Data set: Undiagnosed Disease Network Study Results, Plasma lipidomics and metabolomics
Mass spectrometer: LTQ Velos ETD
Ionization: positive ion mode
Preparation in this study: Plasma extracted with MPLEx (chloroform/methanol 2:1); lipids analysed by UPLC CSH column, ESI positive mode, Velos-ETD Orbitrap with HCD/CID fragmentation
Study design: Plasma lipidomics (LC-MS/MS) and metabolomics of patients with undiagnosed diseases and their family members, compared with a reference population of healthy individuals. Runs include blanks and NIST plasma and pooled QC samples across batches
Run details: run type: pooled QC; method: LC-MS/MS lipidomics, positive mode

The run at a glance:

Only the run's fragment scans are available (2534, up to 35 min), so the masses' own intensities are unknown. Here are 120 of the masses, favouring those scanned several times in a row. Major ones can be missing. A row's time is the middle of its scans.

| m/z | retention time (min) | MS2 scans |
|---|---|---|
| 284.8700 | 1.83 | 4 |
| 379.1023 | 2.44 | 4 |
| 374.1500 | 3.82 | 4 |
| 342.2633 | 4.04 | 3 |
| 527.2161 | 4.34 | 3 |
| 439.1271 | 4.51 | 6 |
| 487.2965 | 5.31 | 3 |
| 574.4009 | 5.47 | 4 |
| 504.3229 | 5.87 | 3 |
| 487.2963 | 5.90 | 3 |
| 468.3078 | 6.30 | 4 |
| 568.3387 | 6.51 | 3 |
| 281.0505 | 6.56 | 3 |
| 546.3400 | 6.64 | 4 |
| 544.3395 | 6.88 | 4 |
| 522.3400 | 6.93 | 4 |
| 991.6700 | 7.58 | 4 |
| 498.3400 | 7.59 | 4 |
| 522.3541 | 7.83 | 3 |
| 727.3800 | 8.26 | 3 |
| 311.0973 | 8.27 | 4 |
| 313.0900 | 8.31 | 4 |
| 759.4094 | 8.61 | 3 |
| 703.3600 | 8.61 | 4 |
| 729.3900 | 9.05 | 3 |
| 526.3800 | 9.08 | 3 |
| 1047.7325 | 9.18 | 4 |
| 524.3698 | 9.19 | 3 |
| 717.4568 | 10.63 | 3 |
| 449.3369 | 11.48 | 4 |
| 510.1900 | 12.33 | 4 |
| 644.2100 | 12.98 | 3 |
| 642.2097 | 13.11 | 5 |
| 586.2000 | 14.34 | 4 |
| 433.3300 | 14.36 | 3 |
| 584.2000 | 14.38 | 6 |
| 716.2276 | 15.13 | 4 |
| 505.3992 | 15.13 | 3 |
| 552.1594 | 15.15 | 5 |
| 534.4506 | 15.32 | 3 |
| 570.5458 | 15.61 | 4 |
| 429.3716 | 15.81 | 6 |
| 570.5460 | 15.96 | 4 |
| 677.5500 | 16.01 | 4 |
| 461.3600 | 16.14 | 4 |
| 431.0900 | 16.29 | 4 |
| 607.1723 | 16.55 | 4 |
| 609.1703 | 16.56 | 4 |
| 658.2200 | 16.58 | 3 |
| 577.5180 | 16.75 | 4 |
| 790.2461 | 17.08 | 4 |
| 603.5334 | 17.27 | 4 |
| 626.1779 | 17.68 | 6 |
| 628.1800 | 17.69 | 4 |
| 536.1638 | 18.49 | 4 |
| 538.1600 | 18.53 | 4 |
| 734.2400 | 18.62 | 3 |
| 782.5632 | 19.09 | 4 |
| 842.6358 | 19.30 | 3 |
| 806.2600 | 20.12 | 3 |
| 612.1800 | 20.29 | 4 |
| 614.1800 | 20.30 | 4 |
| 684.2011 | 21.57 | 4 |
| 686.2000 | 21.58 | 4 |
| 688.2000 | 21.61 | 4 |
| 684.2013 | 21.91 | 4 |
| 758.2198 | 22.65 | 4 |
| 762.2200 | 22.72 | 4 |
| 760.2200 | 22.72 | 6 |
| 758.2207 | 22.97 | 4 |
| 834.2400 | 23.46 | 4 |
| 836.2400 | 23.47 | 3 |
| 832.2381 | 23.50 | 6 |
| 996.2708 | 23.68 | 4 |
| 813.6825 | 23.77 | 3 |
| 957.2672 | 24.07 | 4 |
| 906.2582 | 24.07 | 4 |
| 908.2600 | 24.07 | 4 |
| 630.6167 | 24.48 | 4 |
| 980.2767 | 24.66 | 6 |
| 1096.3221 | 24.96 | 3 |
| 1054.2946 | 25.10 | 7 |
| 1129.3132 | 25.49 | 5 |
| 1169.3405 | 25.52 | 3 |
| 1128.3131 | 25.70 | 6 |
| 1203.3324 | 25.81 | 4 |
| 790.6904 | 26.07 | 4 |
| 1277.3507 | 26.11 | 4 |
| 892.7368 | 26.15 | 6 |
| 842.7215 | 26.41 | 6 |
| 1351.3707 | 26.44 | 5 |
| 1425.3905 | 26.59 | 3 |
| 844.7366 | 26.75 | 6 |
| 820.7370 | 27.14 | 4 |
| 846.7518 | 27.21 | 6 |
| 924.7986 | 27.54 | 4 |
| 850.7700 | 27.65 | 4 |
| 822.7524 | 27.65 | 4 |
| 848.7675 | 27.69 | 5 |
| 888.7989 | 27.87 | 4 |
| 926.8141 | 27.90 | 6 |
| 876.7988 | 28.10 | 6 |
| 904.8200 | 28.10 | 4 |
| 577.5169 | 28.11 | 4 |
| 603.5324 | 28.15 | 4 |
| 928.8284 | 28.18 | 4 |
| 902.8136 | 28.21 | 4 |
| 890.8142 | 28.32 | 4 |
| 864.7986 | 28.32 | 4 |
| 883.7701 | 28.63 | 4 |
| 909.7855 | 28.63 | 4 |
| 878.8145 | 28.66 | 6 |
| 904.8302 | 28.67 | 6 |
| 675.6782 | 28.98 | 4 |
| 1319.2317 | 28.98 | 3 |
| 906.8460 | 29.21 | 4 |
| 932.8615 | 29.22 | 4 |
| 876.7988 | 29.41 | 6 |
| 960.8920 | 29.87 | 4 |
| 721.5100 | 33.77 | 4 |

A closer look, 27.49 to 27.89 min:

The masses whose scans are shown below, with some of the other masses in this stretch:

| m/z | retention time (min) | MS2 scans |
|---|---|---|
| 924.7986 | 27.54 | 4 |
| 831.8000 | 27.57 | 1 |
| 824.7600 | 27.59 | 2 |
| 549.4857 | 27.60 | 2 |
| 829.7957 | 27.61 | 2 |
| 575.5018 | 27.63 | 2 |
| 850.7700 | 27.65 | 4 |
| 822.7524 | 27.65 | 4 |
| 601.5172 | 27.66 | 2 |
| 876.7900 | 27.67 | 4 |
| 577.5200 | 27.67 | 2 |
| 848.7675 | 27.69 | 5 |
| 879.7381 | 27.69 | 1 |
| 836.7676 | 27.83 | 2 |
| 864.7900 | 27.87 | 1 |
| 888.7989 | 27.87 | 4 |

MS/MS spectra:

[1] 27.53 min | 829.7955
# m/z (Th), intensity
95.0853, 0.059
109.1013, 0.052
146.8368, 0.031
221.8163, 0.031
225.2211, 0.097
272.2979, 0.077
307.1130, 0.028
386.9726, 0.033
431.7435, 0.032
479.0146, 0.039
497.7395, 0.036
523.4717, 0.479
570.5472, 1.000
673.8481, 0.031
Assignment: By mass alone: 109.1013 C8H13+, 95.0853 C7H11+.

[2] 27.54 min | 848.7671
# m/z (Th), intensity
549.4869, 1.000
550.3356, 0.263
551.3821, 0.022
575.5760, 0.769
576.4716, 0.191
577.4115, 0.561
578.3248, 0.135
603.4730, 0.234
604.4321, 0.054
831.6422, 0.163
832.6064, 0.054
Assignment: Tentative composition C53H102NO6+.
Peak formulas, by exact mass:
  549.4869 C35H65O4+
  575.5760 C39H75O2+

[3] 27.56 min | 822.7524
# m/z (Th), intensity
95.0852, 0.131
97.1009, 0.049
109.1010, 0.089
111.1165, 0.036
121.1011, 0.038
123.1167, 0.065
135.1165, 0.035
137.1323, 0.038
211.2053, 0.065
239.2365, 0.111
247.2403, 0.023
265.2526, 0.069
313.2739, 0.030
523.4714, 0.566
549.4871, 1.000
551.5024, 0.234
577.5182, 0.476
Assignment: [M+NH4]+ of TG 48:1, C51H96O6 (rule-based lipid annotation).
Peak formulas, by exact mass:
  95.0852 C7H11+
  97.1009 C7H13+
  109.1010 C8H13+
  123.1167 C9H15+
  211.2053 C14H27O+
  239.2365 C16H31O+
  265.2526 C18H33O+
  523.4714 C33H63O4+
  549.4871 C35H65O4+
  551.5024 C35H67O4+
  577.5182 C37H69O4+

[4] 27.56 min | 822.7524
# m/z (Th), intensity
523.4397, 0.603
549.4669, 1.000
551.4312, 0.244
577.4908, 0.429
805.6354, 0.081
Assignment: Tentative composition C51H100NO6+. Some main peaks are unassigned, so the spectrum may be mixed.

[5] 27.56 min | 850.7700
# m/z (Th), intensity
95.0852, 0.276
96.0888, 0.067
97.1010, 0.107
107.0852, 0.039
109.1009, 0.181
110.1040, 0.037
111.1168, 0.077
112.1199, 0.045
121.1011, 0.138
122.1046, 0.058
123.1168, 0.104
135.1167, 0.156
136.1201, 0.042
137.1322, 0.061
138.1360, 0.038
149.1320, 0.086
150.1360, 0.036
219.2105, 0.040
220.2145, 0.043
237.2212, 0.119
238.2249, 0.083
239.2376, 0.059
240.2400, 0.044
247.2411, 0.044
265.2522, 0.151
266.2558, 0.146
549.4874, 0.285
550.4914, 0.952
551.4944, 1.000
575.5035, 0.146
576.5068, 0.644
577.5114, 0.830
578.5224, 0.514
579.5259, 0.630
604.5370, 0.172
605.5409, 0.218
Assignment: By mass alone: 149.1320 C11H17+, 137.1322 C10H17+, 135.1167 C10H15+, 123.1168 C9H15+, 121.1011 C9H13+, 111.1168 C8H15+, 109.1009 C8H13+, 97.1010 C7H13+, 95.0852 C7H11+.

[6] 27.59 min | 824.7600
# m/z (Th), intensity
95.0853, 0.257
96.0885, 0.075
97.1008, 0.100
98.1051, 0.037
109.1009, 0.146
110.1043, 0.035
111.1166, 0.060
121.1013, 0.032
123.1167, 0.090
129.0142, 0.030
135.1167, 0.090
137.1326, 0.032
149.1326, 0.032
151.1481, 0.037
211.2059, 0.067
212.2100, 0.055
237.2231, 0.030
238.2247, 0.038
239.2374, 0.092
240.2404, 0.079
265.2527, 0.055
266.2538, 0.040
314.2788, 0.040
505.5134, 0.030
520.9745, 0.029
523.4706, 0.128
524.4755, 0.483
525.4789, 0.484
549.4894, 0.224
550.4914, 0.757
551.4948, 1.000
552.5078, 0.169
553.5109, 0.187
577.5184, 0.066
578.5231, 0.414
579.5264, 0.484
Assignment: Tentative composition C51H100NO6+. The selected precursor is its M+2 isotope peak.

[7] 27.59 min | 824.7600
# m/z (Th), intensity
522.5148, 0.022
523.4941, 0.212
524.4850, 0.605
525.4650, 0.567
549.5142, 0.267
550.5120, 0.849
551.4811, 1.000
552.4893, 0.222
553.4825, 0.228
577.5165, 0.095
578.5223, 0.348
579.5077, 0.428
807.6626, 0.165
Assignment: Tentative composition C51H100NO6+. The selected precursor is its M+2 isotope peak.

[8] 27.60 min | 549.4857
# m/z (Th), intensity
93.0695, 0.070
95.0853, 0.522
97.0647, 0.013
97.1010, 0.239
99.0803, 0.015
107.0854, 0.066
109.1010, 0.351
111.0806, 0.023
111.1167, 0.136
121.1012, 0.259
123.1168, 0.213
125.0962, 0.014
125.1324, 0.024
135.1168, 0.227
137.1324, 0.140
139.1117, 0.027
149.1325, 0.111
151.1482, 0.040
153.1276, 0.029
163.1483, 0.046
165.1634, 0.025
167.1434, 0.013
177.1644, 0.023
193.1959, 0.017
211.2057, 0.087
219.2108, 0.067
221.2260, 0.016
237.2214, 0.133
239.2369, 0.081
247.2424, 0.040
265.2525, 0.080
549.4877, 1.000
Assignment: Composition C35H65O4+; not identified further. Confidence 0.99. Class: Glycerolipids.
Peak formulas, by exact mass:
  93.0695 C7H9+
  95.0853 C7H11+
  97.1010 C7H13+
  107.0854 C8H11+
  109.1010 C8H13+
  111.0806 C7H11O+
  111.1167 C8H15+
  121.1012 C9H13+
  123.1168 C9H15+
  125.1324 C9H17+
  135.1168 C10H15+
  137.1324 C10H17+
  139.1117 C9H15O+
  149.1325 C11H17+
  151.1482 C11H19+
  153.1276 C10H17O+
  163.1483 C12H19+
  165.1634 C12H21+
  177.1644 C13H21+
  211.2057 C14H27O+
  219.2108 C16H27+
  237.2214 C16H29O+
  239.2369 C16H31O+
  247.2424 C18H31+
  265.2525 C18H33O+
  549.4877 C35H65O4+ precursor

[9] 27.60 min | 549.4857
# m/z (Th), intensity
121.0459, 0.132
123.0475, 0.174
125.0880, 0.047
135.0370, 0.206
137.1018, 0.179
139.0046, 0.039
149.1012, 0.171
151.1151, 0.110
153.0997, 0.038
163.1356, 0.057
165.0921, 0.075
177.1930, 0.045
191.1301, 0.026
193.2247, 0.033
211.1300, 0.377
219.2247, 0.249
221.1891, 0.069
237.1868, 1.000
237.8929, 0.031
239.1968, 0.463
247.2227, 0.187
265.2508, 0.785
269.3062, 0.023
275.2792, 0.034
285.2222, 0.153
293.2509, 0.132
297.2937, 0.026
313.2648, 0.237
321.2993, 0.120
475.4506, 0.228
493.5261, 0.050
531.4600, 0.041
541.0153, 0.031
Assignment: Composition C35H65O4+; not identified further. A better scan would help confirm this.

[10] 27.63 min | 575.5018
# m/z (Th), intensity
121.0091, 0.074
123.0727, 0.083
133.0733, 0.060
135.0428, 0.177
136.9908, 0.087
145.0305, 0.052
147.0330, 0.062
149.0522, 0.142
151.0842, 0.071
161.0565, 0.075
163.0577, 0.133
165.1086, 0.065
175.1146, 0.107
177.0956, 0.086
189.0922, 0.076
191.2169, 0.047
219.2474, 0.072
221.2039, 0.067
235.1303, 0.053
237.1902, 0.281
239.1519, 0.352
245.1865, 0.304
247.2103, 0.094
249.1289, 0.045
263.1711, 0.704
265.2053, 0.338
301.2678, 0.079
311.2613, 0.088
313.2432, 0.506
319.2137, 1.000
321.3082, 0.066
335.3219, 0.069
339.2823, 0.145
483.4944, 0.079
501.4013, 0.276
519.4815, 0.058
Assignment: Composition C37H67O4+; not identified further. A better scan would help confirm this. Some main peaks are unassigned, so the spectrum may be mixed.

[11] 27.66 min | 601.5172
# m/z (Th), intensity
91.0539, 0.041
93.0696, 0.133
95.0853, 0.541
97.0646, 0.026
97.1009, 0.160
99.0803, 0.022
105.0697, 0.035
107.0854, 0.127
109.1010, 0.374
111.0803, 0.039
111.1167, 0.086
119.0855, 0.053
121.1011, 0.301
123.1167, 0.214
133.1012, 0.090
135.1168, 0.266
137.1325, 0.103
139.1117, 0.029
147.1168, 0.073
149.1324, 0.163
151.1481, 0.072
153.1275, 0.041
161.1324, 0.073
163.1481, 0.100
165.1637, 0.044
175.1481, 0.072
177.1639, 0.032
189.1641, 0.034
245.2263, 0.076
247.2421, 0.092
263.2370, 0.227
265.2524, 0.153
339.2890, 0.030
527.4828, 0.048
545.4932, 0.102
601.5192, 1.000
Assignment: Tentative composition C39H69O4+. Confidence 0.85.
Peak formulas, by exact mass:
  91.0539 C7H7+
  93.0696 C7H9+
  95.0853 C7H11+
  97.0646 C6H9O+
  97.1009 C7H13+
  99.0803 C6H11O+
  105.0697 C8H9+
  107.0854 C8H11+
  109.1010 C8H13+
  111.0803 C7H11O+
  111.1167 C8H15+
  119.0855 C9H11+
  121.1011 C9H13+
  123.1167 C9H15+
  133.1012 C10H13+
  135.1168 C10H15+
  137.1325 C10H17+
  139.1117 C9H15O+
  147.1168 C11H15+
  149.1324 C11H17+
  151.1481 C11H19+
  153.1275 C10H17O+
  161.1324 C12H17+
  163.1481 C12H19+
  165.1637 C12H21+
  175.1481 C13H19+
  177.1639 C13H21+
  189.1641 C14H21+
  245.2263 C18H29+
  247.2421 C18H31+
  263.2370 C18H31O+
  265.2524 C18H33O+
  339.2890 C21H39O3+
  527.4828 C36H63O2+ (loss of C3H6O2)
  545.4932 C36H65O3+ (loss of C3H4O)
  601.5192 C39H69O4+ precursor

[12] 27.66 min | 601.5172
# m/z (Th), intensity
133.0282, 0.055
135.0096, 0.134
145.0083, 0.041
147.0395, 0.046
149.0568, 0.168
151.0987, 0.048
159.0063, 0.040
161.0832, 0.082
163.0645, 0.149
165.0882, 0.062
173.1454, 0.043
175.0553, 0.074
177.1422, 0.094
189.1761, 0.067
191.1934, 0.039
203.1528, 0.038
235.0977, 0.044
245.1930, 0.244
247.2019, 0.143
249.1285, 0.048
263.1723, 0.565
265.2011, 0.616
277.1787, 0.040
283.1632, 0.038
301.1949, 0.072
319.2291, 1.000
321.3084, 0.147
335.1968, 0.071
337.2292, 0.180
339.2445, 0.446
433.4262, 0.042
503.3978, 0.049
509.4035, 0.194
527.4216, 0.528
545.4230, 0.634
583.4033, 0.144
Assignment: Tentative composition C39H69O4+. A better scan would help confirm this. Some main peaks are unassigned, so the spectrum may be mixed.

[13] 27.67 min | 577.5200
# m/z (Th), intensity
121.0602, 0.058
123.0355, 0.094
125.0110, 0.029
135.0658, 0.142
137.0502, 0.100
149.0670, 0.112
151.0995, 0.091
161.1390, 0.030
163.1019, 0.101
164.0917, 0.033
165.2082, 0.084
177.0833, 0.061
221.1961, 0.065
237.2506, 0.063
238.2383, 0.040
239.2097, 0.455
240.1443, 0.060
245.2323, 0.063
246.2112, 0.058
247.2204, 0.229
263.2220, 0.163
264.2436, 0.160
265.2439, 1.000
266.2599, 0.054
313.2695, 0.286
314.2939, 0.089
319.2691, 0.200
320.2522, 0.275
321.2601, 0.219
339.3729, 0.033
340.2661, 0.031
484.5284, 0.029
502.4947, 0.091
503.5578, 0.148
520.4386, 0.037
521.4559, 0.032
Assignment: Composition C37H69O4+; not identified further. A better scan would help confirm this. Some main peaks are unassigned, so the spectrum may be mixed.

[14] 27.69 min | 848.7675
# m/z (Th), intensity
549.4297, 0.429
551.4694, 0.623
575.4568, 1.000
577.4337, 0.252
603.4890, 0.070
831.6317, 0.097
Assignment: Tentative composition C53H102NO6+. Some main peaks are unassigned, so the spectrum may be mixed.

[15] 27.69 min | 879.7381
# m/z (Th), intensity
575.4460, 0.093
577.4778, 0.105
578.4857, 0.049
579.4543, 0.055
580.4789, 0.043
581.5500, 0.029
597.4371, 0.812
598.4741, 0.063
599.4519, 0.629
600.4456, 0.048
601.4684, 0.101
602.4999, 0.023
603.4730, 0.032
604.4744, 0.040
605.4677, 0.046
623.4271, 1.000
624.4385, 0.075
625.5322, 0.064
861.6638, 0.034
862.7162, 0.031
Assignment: Composition C55H100NaO6+; not identified further. This ion alone may not settle the call. Some main peaks are unassigned, so the spectrum may be mixed.

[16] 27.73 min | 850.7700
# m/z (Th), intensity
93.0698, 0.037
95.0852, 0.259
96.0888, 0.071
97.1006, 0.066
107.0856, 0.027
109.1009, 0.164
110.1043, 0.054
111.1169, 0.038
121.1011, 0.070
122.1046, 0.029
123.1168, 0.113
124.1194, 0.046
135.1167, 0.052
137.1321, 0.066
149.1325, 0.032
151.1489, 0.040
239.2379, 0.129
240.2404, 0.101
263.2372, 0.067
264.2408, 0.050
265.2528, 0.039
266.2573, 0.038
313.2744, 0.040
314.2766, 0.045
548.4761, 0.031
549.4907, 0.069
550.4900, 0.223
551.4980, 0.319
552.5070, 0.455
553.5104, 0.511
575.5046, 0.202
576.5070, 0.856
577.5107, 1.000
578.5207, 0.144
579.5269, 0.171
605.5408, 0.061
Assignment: By mass alone: 137.1321 C10H17+, 135.1167 C10H15+, 123.1168 C9H15+, 121.1011 C9H13+, 109.1009 C8H13+, 97.1006 C7H13+, 95.0852 C7H11+.

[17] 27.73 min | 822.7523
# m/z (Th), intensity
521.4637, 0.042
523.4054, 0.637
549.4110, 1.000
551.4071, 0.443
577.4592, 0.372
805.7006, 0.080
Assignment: Composition C51H100NO6+; not identified further. A better scan would help confirm this. Some main peaks are unassigned, so the spectrum may be mixed.

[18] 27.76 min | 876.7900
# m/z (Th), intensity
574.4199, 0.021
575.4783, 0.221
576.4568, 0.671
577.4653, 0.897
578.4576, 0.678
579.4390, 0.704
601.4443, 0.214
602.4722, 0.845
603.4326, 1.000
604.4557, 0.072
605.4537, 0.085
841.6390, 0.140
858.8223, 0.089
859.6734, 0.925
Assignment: Tentative composition C55H104NO6+. The selected precursor is its M+2 isotope peak.

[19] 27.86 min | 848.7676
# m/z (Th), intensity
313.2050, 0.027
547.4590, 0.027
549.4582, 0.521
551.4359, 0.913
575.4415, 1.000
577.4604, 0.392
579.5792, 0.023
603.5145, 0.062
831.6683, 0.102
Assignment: Tentative composition C53H102NO6+. A better scan would help confirm this. Some main peaks are unassigned, so the spectrum may be mixed.

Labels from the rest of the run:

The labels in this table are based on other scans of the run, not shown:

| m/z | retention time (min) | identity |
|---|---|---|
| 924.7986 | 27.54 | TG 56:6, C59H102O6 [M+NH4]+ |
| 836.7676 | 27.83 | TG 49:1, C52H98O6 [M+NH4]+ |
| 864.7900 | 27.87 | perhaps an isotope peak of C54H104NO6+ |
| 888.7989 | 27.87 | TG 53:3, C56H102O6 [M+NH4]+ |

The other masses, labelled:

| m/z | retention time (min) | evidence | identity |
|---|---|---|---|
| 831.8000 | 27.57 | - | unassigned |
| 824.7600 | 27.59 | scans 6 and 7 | perhaps an isotope peak of C51H100NO6+ |
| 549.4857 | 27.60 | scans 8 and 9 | C35H65O4+ |
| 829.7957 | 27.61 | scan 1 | unassigned |
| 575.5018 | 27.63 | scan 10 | probably C37H67O4+ (the spectrum may be mixed) |
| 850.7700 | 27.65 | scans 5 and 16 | unassigned |
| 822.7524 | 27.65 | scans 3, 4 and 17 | TG 48:1, C51H96O6 [M+NH4]+ |
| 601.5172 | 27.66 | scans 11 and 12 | tentatively C39H69O4+ |
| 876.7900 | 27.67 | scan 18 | perhaps an isotope peak of C55H104NO6+ |
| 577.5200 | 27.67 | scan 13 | probably C37H69O4+ (the spectrum may be mixed) |
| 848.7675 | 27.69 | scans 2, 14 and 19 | tentatively C53H102NO6+ |
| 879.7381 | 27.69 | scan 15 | probably C55H100NaO6+ (the spectrum may be mixed) |